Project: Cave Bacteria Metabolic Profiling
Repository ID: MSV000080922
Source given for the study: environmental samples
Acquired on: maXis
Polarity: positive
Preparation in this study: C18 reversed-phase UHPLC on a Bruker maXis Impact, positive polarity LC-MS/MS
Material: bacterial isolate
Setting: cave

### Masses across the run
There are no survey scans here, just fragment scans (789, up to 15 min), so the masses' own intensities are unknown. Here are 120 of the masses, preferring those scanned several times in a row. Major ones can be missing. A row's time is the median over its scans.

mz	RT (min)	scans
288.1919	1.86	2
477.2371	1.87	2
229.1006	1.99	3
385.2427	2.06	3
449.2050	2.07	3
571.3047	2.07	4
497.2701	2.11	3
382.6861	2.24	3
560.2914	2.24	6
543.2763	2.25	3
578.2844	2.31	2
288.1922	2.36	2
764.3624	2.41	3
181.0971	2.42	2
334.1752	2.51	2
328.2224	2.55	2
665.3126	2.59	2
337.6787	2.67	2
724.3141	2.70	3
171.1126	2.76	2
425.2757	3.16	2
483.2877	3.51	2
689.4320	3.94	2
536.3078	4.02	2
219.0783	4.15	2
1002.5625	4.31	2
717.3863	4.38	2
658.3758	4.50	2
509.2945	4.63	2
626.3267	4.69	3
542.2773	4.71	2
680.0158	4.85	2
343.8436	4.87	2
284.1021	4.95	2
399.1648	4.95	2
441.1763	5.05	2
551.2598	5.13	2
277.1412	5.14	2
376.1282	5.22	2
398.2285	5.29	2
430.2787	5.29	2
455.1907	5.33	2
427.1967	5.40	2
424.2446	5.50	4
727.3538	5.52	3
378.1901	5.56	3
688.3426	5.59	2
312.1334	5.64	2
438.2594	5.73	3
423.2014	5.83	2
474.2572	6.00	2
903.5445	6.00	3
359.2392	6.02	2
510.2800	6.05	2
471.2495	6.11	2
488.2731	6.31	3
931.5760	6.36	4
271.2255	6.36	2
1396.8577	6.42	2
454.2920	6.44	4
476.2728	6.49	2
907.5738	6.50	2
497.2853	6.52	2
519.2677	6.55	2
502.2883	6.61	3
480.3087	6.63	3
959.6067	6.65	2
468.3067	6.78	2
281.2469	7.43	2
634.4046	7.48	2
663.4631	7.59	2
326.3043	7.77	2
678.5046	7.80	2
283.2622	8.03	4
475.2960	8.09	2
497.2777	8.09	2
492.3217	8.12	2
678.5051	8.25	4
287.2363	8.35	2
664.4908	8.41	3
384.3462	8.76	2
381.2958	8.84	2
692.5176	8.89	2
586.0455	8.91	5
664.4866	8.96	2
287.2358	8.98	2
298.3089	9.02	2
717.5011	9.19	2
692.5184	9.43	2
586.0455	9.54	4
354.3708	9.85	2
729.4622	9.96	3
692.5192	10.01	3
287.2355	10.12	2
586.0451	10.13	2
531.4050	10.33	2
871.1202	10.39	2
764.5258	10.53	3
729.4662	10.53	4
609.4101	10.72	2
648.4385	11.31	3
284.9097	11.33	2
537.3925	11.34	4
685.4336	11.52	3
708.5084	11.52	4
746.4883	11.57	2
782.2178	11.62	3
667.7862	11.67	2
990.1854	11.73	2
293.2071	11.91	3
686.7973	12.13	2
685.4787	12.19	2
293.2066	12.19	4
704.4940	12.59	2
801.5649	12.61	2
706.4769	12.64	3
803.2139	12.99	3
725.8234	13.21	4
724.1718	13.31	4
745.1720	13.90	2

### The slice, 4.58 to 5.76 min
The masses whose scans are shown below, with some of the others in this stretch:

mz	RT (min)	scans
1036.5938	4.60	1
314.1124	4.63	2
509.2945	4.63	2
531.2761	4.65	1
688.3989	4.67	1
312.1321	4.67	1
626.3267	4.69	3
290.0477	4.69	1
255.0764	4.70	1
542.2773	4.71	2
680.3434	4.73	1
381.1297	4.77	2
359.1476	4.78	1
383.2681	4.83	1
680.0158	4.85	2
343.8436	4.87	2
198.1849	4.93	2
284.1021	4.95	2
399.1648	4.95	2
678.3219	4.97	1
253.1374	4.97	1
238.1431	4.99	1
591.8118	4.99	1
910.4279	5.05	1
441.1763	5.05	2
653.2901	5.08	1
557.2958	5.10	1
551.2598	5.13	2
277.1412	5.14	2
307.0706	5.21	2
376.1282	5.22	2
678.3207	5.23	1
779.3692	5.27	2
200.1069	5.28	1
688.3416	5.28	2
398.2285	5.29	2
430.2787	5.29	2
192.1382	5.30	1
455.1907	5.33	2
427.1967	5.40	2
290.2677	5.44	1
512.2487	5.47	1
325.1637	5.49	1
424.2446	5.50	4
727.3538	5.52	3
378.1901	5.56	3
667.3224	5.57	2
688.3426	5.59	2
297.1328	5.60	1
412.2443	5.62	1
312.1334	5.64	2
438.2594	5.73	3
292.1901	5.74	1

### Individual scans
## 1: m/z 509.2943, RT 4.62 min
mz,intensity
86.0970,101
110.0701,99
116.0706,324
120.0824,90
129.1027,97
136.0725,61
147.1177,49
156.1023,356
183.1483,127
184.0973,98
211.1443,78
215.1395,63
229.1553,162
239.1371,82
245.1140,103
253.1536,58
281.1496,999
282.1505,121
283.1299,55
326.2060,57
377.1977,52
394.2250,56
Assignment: C25H41N4O7+; most likely C25H40N4O7 as [M+H]+. No structure assigned. Estimated probability 0.89. Likely class: Polypeptides.
Fragment ions:
  86.0970: C5H12N+
  110.0701: C5H8N3+
  116.0706: C5H10NO2+
  120.0824: C8H10N+
  129.1027: C6H13N2O+
  136.0725: C3H10N3O3+
  147.1177: C11H15+
  156.1023: C8H14NO2+
  183.1483: C10H19N2O+
  184.0973: C9H14NO3+
  211.1443: C11H19N2O2+
  215.1395: C10H19N2O3+
  229.1553: C11H21N2O3+
  245.1140: C10H17N2O5+
  281.1496: C14H21N2O4+
  283.1299: C13H19N2O5+
  326.2060: C16H28N3O4+
  394.2250: C21H32NO6+

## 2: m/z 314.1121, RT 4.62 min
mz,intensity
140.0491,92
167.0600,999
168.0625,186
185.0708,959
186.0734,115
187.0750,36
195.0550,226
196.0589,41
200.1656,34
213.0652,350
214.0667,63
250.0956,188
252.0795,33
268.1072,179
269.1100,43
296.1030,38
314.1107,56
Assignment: Tentatively CC(O)C(NC(=O)c1cc2c(cn1)[nH]c1ccccc12)C(=O)O (C16H15N3O4, [M+H]+). Estimated probability 0.61.
Structure candidates for C16H15N3O4 [M+H]+, most likely first:
  CC(O)C(NC(=O)c1cc2c(cn1)[nH]c1ccccc12)C(=O)O (0.61)
  CC(O)C(NC(=O)c1nccc2c1[nH]c1ccccc12)C(=O)O (in silico) (0.04)
  something else (0.35)
Fragment ions:
  140.0491: C10H6N+
  167.0600: C11H7N2+
  185.0708: C11H9N2O+
  195.0550: C12H7N2O+
  213.0652: C12H9N2O2+
  250.0956: C15H12N3O+ (CH2O2 + H2O lost)
  268.1072: C15H14N3O2+ (CH2O2 lost)
  314.1107: C16H16N3O4+ (precursor)

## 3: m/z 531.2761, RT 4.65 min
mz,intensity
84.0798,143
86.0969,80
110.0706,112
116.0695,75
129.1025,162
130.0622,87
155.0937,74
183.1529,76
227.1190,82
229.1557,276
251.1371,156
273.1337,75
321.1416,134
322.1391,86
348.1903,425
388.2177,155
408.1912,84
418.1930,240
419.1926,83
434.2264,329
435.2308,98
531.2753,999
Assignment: Comes out with scan 1, and the two masses fit one molecule, C25H40N4O7, as [M+H]+ there and [M+Na]+ here. The ion is then C25H40N4NaO7+.
Fragment ions:
  84.0798: C5H10N+
  86.0969: C5H12N+
  129.1025: C6H13N2O+
  155.0937: C6H11N4O+
  227.1190: C14H15N2O+
  408.1912: C23H26N3O4+
  531.2753: C25H40N4NaO7+ (precursor)

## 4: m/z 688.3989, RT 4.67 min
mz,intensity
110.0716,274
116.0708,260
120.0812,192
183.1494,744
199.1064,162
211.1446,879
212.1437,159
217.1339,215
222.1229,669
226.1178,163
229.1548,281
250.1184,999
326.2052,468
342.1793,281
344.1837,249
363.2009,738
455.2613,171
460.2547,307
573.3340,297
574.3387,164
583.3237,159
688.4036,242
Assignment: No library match. No confident formula. Small ions: 116.0708 C5H10NO2+.

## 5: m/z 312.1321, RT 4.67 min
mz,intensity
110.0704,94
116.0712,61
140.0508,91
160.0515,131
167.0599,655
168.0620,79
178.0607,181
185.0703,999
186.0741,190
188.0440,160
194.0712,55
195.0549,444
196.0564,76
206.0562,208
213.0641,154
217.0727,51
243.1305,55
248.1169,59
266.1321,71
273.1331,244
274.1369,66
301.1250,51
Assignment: Tentatively CC(C)C(NC(=O)c1cc2c(cn1)[nH]c1ccccc12)C(=O)O (C17H17N3O3, [M+H]+). Estimated probability 0.70.
Structure candidates for C17H17N3O3 [M+H]+, most likely first:
  CC(C)C(NC(=O)c1cc2c(cn1)[nH]c1ccccc12)C(=O)O (0.70)
  something else (0.30)
Fragment ions:
  110.0704: C5H8N3+
  116.0712: C5H10NO2+
  140.0508: C10H6N+
  160.0515: C8H6N3O+
  167.0599: C11H7N2+
  178.0607: C8H8N3O2+
  185.0703: C11H9N2O+
  188.0440: C9H6N3O2+
  194.0712: C12H8N3+
  195.0549: C12H7N2O+
  206.0562: C9H8N3O3+
  213.0641: C12H9N2O2+ (C5H9NO lost)
  248.1169: C16H14N3+ (CH2O2 + H2O lost)
  266.1321: C16H16N3O+ (CH2O2 lost)

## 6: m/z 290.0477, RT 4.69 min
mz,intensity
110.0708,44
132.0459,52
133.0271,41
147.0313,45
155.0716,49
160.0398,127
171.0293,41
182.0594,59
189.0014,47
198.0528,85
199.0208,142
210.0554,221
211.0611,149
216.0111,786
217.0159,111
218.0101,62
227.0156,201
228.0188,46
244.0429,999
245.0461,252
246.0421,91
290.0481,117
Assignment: C14H12NO4S+; most likely C14H11NO4S as [M+H]+. No structure assigned. Estimated probability 0.97. Likely class: Naphthalenes.
Structure candidates for C14H11NO4S [M+H]+, most likely first:
  O=C1C2=C(SCCC(C(=O)O)N2)C(=O)c2ccccc21 (in silico) (0.20)
  something else (0.80)
Fragment ions:
  132.0459: C8H6NO+
  133.0271: C8H5O2+
  160.0398: C9H6NO2+
  182.0594: C12H8NO+
  198.0528: C12H8NO2+ (C2H4O2S lost)
  199.0208: C12H7OS+ (C2H5NO3 lost)
  210.0554: C13H8NO2+ (CH4O2S lost)
  216.0111: C11H6NO2S+ (C3H6O2 lost)
  227.0156: C13H7O2S+ (CH5NO2 lost)
  244.0429: C13H10NO2S+ (CH2O2 lost)
  290.0481: C14H12NO4S+ (precursor)

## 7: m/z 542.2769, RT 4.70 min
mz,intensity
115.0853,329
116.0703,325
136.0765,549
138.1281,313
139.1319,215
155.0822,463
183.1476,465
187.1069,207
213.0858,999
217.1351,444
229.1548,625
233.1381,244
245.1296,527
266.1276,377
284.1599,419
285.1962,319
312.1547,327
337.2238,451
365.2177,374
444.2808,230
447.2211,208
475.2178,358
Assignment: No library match. No confident formula. Small ions: 116.0703 C5H10NO2+, 115.0853 C5H11N2O+.

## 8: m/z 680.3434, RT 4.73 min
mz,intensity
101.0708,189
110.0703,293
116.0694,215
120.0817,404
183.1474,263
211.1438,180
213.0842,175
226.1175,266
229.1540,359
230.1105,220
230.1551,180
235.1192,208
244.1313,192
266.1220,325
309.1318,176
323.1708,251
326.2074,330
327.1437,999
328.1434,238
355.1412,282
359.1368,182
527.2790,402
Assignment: Tentative composition C39H46N5O6+. Estimated probability 0.51.
Fragment ions:
  101.0708: C4H9N2O+
  110.0703: C5H8N3+
  120.0817: C8H10N+
  211.1438: C11H19N2O2+
  213.0842: C4H13N4O6+
  229.1540: C11H21N2O3+
  230.1551: C15H20NO+
  323.1708: C15H23N4O4+
  327.1437: C17H19N4O3+

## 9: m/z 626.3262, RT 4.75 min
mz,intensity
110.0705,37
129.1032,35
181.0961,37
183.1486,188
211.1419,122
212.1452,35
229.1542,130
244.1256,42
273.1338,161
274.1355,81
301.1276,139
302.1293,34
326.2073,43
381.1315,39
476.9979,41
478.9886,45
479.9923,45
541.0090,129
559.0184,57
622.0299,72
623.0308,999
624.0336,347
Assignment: C31H44N7O7+; most likely C31H43N7O7 as [M+H]+. No structure assigned. Much of the strong signal is not assigned to this ion.

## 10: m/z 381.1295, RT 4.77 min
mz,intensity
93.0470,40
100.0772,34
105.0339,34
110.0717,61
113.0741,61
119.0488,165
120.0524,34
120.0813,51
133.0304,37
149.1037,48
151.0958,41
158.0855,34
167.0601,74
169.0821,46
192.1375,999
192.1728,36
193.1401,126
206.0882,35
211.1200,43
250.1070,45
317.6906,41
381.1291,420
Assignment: Tentative composition C20H22NaO6+. This ion alone may not settle the call.

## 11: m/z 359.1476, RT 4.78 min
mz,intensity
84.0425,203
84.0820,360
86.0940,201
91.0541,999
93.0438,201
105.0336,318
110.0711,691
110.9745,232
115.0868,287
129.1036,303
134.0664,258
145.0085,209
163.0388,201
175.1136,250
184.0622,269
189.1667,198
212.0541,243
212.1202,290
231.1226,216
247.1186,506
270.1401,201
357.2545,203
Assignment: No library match. No confident formula. Small ions: 115.0868 C5H11N2O+, 84.0820 C5H10N+. Possible markers: 84.0820 (lysine or pipecolate immonium).

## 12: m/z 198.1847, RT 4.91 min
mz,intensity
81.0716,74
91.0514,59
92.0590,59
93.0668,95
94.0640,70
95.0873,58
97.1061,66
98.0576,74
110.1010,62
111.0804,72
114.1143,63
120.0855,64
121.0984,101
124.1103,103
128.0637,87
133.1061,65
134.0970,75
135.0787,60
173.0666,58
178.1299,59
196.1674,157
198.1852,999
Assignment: Tentative composition C12H24NO+.

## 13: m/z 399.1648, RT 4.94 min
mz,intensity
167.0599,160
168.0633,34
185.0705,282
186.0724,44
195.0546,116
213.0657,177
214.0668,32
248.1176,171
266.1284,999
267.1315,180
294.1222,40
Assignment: C20H23N4O5+; most likely C20H22N4O5 as [M+H]+. No structure assigned. Estimated probability 0.99.
Structure candidates for C20H22N4O5 [M+H]+, most likely first:
  CC(C)C(NC(=O)c1cc2c(cn1)[nH]c1ccccc12)C(=O)NC(CO)C(=O)O (in silico) (0.20)
  something else (0.80)
Fragment ions:
  167.0599: C11H7N2+
  185.0705: C11H9N2O+
  195.0546: C12H7N2O+
  213.0657: C12H9N2O2+
  248.1176: C16H14N3+
  266.1284: C16H16N3O+
  294.1222: C17H16N3O2+

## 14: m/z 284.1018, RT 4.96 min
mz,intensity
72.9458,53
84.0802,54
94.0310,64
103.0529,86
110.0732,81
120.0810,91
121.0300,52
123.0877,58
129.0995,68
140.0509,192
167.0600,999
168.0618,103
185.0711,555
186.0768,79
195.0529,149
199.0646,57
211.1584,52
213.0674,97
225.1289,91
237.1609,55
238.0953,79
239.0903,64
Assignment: Tentatively 2-(9H-pyrido[3,4-b]indole-3-carbonylamino)propanoic acid, CC(NC(=O)c1cc2c(cn1)[nH]c1ccccc12)C(=O)O (C15H13N3O3, [M+H]+). Estimated probability 0.68.
Structure candidates for C15H13N3O3 [M+H]+, most likely first:
  2-(9H-pyrido[3,4-b]indole-3-carbonylamino)propanoic acid, CC(NC(=O)c1cc2c(cn1)[nH]c1ccccc12)C(=O)O (0.68)
  something else (0.32)
Fragment ions:
  103.0529: C8H7+
  120.0810: C8H10N+
  121.0300: C7H5O2+
  140.0509: C10H6N+
  167.0600: C11H7N2+
  185.0711: C11H9N2O+ (C4H5NO2 lost)
  213.0674: C12H9N2O2+ (C3H5NO lost)
  238.0953: C14H12N3O+ (CH2O2 lost)

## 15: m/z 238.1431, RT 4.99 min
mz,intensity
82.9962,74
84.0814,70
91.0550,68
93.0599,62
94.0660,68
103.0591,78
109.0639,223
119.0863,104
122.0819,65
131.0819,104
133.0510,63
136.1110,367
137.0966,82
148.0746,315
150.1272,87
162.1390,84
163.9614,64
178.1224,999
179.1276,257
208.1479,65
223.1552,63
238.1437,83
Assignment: Tentative composition C13H20NO3+. Estimated probability 0.57.
Fragment ions:
  84.0814: C5H10N+
  91.0550: C7H7+
  94.0660: C6H8N+
  109.0639: C7H9O+
  119.0863: C9H11+
  122.0819: C4H12NO3+
  136.1110: C9H14N+
  137.0966: C9H13O+
  148.0746: C9H10NO+ (C4H10O2 lost)
  150.1272: C10H16N+ (C3H4O3 lost)
  178.1224: C11H16NO+ (C2H4O2 lost)
  238.1437: C13H20NO3+ (precursor)

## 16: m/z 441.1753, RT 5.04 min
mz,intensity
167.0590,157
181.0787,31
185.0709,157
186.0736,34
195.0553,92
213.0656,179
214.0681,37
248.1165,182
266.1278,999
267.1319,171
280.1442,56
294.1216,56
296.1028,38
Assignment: C22H25N4O6+; most likely C22H24N4O6 as [M+H]+. No structure assigned. Estimated probability 0.97. Likely class: Carboxylic acids and derivatives.
Structure candidates for C22H24N4O6 [M+H]+, most likely first:
  CC(C)C(NC(=O)c1cc2c(cn1)[nH]c1ccccc12)C(=O)NC(CCC(=O)O)C(=O)O (in silico) (0.22)
  something else (0.78)
Fragment ions:
  167.0590: C11H7N2+
  185.0709: C11H9N2O+
  195.0553: C12H7N2O+
  213.0656: C12H9N2O2+
  248.1165: C16H14N3+
  266.1278: C16H16N3O+
  280.1442: C17H18N3O+

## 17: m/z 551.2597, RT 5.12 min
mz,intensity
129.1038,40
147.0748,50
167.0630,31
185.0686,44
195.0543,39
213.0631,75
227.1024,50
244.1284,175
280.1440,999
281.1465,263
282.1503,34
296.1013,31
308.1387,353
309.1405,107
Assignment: C28H35N6O6+; most likely C28H34N6O6 as [M+H]+. No structure assigned. Estimated probability 0.93. Likely class: Carboxylic acids and derivatives.
Fragment ions:
  129.1038: C6H13N2O+
  213.0631: C7H9N4O4+
  244.1284: C10H18N3O4+
  280.1440: C17H18N3O+

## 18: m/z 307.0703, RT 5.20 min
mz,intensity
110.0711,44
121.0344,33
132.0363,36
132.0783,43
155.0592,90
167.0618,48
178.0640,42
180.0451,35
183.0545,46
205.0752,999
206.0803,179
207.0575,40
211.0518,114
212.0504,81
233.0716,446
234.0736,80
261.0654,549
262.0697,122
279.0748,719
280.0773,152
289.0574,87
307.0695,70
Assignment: C17H11N2O4+; most likely C17H10N2O4 as [M+H]+. No structure assigned. Estimated probability 0.97. Likely class: Harmala alkaloids.
Structure candidates for C17H10N2O4 [M+H]+, most likely first:
  O=C(O)c1cc2c([nH]c3ccccc32)c(C(=O)c2ccco2)n1 (in silico) (0.14)
  O=Cc1ccc(-c2nc(C(=O)O)cc3c2[nH]c2ccccc23)o1 (in silico) (0.03)
  something else (0.83)
Fragment ions:
  155.0592: C10H7N2+
  167.0618: C11H7N2+
  178.0640: C13H8N+
  183.0545: C11H7N2O+
  205.0752: C14H9N2+
  207.0575: C13H7N2O+
  211.0518: C12H7N2O2+ (C5H4O2 lost)
  233.0716: C15H9N2O+ (C2H2O3 lost)
  261.0654: C16H9N2O2+ (CH2O2 lost)
  279.0748: C16H11N2O3+ (CO lost)
  307.0695: C17H11N2O4+ (precursor)

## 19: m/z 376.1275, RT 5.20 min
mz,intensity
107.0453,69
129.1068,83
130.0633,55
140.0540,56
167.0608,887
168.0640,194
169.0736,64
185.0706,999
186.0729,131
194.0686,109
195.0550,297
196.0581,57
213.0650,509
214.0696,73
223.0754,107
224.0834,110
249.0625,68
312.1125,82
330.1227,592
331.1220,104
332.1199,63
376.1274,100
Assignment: C21H18N3O4+; most likely C21H17N3O4 as [M+H]+. No structure assigned. Estimated probability 0.97.
Structure candidates for C21H17N3O4 [M+H]+, most likely first:
  O=C(NC(Cc1ccc(O)cc1)C(=O)O)c1cc2c(cn1)[nH]c1ccccc12 (0.17)
  O=C(NC(Cc1ccc(O)cc1)C(=O)O)c1nccc2c1[nH]c1ccccc12 (in silico) (0.16)
  something else (0.67)
Fragment ions:
  107.0453: C2H7N2O3+
  167.0608: C11H7N2+
  185.0706: C11H9N2O+
  195.0550: C12H7N2O+
  213.0650: C12H9N2O2+
  223.0754: C15H11O2+
  224.0834: C13H10N3O+
  312.1125: C20H14N3O+ (CH2O2 + H2O lost)
  330.1227: C20H16N3O2+ (CH2O2 lost)
  376.1274: C21H18N3O4+ (precursor)

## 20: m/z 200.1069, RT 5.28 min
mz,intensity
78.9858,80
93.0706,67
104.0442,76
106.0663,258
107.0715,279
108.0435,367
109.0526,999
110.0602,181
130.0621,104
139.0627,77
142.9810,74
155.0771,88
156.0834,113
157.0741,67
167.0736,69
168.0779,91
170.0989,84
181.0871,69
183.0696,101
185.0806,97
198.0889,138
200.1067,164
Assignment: C13H14NO+; most likely C13H13NO as [M+H]+. No structure assigned. Estimated probability 0.93.
Fragment ions:
  93.0706: C7H9+
  106.0663: C7H8N+ (C6H6O lost)
  108.0435: C6H6NO+ (C7H8 lost)
  110.0602: C6H8NO+ (C7H6 lost)
  200.1067: C13H14NO+ (precursor)

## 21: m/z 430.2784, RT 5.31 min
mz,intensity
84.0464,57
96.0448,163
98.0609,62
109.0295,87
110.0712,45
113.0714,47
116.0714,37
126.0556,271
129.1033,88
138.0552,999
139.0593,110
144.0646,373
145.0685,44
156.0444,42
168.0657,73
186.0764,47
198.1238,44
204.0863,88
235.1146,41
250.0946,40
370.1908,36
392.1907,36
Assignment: Composition C22H40NO7+; not identified further. Estimated probability 0.99. Likely class: Organooxygen compounds.
Structure candidates for C22H41NO8 [M+H-H2O]+, most likely first:
  CCCCCCCCCCCC(O)CC(=O)OC1C(O)C(CO)OC(O)C1NC(C)=O (0.09)
  something else (0.91)
Fragment ions:
  96.0448: C5H6NO+
  98.0609: C5H8NO+
  109.0295: C6H5O2+
  126.0556: C6H8NO2+
  138.0552: C7H8NO2+
  144.0646: C6H10NO3+
  156.0444: C10H6NO+
  168.0657: C8H10NO3+
  186.0764: C8H12NO4+
  204.0863: C8H14NO5+
  235.1146: C17H15O+
  250.0946: C9H16NO7+

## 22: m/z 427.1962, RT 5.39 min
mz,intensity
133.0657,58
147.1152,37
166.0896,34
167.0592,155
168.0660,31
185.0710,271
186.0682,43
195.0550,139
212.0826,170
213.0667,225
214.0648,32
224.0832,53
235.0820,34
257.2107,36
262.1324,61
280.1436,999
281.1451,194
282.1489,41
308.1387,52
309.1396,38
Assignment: C22H27N4O5+; most likely C22H26N4O5 as [M+H]+. No structure assigned. Estimated probability 0.93. Likely class: Carboxylic acids and derivatives.
Fragment ions:
  133.0657: C9H9O+
  167.0592: C11H7N2+
  185.0710: C11H9N2O+
  195.0550: C12H7N2O+
  212.0826: C12H10N3O+
  213.0667: C12H9N2O2+
  224.0832: C13H10N3O+
  262.1324: C17H16N3+
  280.1436: C17H18N3O+
  308.1387: C18H18N3O2+

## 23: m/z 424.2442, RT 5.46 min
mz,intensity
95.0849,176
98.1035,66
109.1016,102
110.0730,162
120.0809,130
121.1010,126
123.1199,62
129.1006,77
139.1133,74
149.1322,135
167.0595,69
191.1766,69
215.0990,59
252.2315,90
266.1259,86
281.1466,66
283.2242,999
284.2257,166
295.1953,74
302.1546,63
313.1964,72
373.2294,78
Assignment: Level 3: LPE 14:1 | C19H38NO7P | [M+H]+. The chain is known only by its carbons and double bonds.
Fragment ions:
  95.0849: C7H11+
  109.1016: C8H13+
  120.0809: C8H10N+
  121.1010: C9H13+
  139.1133: C9H15O+
  149.1322: C11H17+
  252.2315: C16H30NO+
  283.2242: C17H31O3+
  313.1964: C17H30O3P+

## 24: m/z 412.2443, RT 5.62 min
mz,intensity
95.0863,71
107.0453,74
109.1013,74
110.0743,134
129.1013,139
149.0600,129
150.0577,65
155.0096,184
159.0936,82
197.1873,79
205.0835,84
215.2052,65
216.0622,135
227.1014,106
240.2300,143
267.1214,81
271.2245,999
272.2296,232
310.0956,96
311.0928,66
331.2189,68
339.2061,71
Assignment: [M+H]+ of LPE 13:0, C18H38NO7P (rule-based lipid annotation).
Fragment ions:
  95.0863: C7H11+
  109.1013: C8H13+
  149.0600: C9H9O2+
  155.0096: C3H8O5P+
  216.0622: C5H15NO6P+
  240.2300: C15H30NO+
  271.2245: C16H31O3+

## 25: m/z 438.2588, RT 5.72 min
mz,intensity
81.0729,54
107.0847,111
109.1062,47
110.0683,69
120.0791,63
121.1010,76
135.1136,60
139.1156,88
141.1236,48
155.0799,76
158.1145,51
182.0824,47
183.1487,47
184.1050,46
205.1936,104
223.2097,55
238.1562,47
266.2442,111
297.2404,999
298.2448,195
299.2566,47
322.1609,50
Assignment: Fragments are those of a lysophosphatidylethanolamine. Mass fits LPE 15:1, C20H40NO7P, as [M+H]+.
Fragment ions:
  107.0847: C8H11+
  120.0791: C8H10N+
  121.1010: C9H13+
  182.0824: C9H12NO3+
  205.1936: C15H25+
  238.1562: C10H25NO3P+
  297.2404: C18H33O3+
  299.2566: C18H35O3+

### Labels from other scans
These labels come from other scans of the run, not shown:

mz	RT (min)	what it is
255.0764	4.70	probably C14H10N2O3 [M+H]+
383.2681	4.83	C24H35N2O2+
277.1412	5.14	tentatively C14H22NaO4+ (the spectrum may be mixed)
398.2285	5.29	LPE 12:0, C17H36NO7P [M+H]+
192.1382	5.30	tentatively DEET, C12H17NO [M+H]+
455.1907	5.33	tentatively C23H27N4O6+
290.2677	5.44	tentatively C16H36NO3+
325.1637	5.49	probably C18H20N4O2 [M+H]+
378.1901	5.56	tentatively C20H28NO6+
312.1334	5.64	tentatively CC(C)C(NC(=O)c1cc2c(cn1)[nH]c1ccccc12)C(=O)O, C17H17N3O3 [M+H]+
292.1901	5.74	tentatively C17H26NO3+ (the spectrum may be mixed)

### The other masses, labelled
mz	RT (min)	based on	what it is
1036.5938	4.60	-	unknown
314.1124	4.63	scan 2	tentatively CC(O)C(NC(=O)c1cc2c(cn1)[nH]c1ccccc12)C(=O)O, C16H15N3O4 [M+H]+
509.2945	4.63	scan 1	probably C25H40N4O7 [M+H]+
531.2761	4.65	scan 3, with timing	probably [M+Na]+ of the molecule that gives 509.2945 (C25H40N4O7)
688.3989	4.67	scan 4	unknown
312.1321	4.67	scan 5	tentatively CC(C)C(NC(=O)c1cc2c(cn1)[nH]c1ccccc12)C(=O)O, C17H17N3O3 [M+H]+
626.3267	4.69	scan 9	probably C31H43N7O7 [M+H]+ (the spectrum may be mixed)
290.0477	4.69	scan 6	probably C14H11NO4S [M+H]+
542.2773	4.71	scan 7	unknown
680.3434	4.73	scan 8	tentatively C39H46N5O6+
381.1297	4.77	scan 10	tentatively C20H22NaO6+
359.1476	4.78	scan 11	unknown
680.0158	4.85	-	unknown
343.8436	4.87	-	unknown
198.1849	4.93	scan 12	tentatively C12H24NO+
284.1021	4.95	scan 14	tentatively 2-(9H-pyrido[3,4-b]indole-3-carbonylamino)propanoic acid, C15H13N3O3 [M+H]+
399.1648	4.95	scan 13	probably C20H22N4O5 [M+H]+
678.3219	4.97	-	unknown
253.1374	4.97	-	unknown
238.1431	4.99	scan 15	tentatively C13H20NO3+
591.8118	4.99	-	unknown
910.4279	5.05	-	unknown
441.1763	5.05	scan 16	probably C22H24N4O6 [M+H]+
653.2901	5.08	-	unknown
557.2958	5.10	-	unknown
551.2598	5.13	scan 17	probably C28H34N6O6 [M+H]+
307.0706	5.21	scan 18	probably C17H10N2O4 [M+H]+
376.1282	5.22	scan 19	probably C21H17N3O4 [M+H]+
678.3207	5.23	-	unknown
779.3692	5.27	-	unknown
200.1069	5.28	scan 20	probably C13H13NO [M+H]+
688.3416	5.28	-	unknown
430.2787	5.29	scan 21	C22H40NO7+
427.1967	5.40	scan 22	probably C22H26N4O5 [M+H]+
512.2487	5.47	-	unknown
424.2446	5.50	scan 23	LPE 14:1, C19H38NO7P [M+H]+
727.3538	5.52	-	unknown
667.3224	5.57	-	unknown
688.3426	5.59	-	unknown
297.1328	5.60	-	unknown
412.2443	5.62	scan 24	LPE 13:0, C18H38NO7P [M+H]+
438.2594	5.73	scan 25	LPE 15:1, C20H40NO7P [M+H]+

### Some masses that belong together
- At 4.63 min, 2 masses probably come from one molecule, C25H40N4O7: 509.2945 [M+H]+ and 531.2761 [M+Na]+.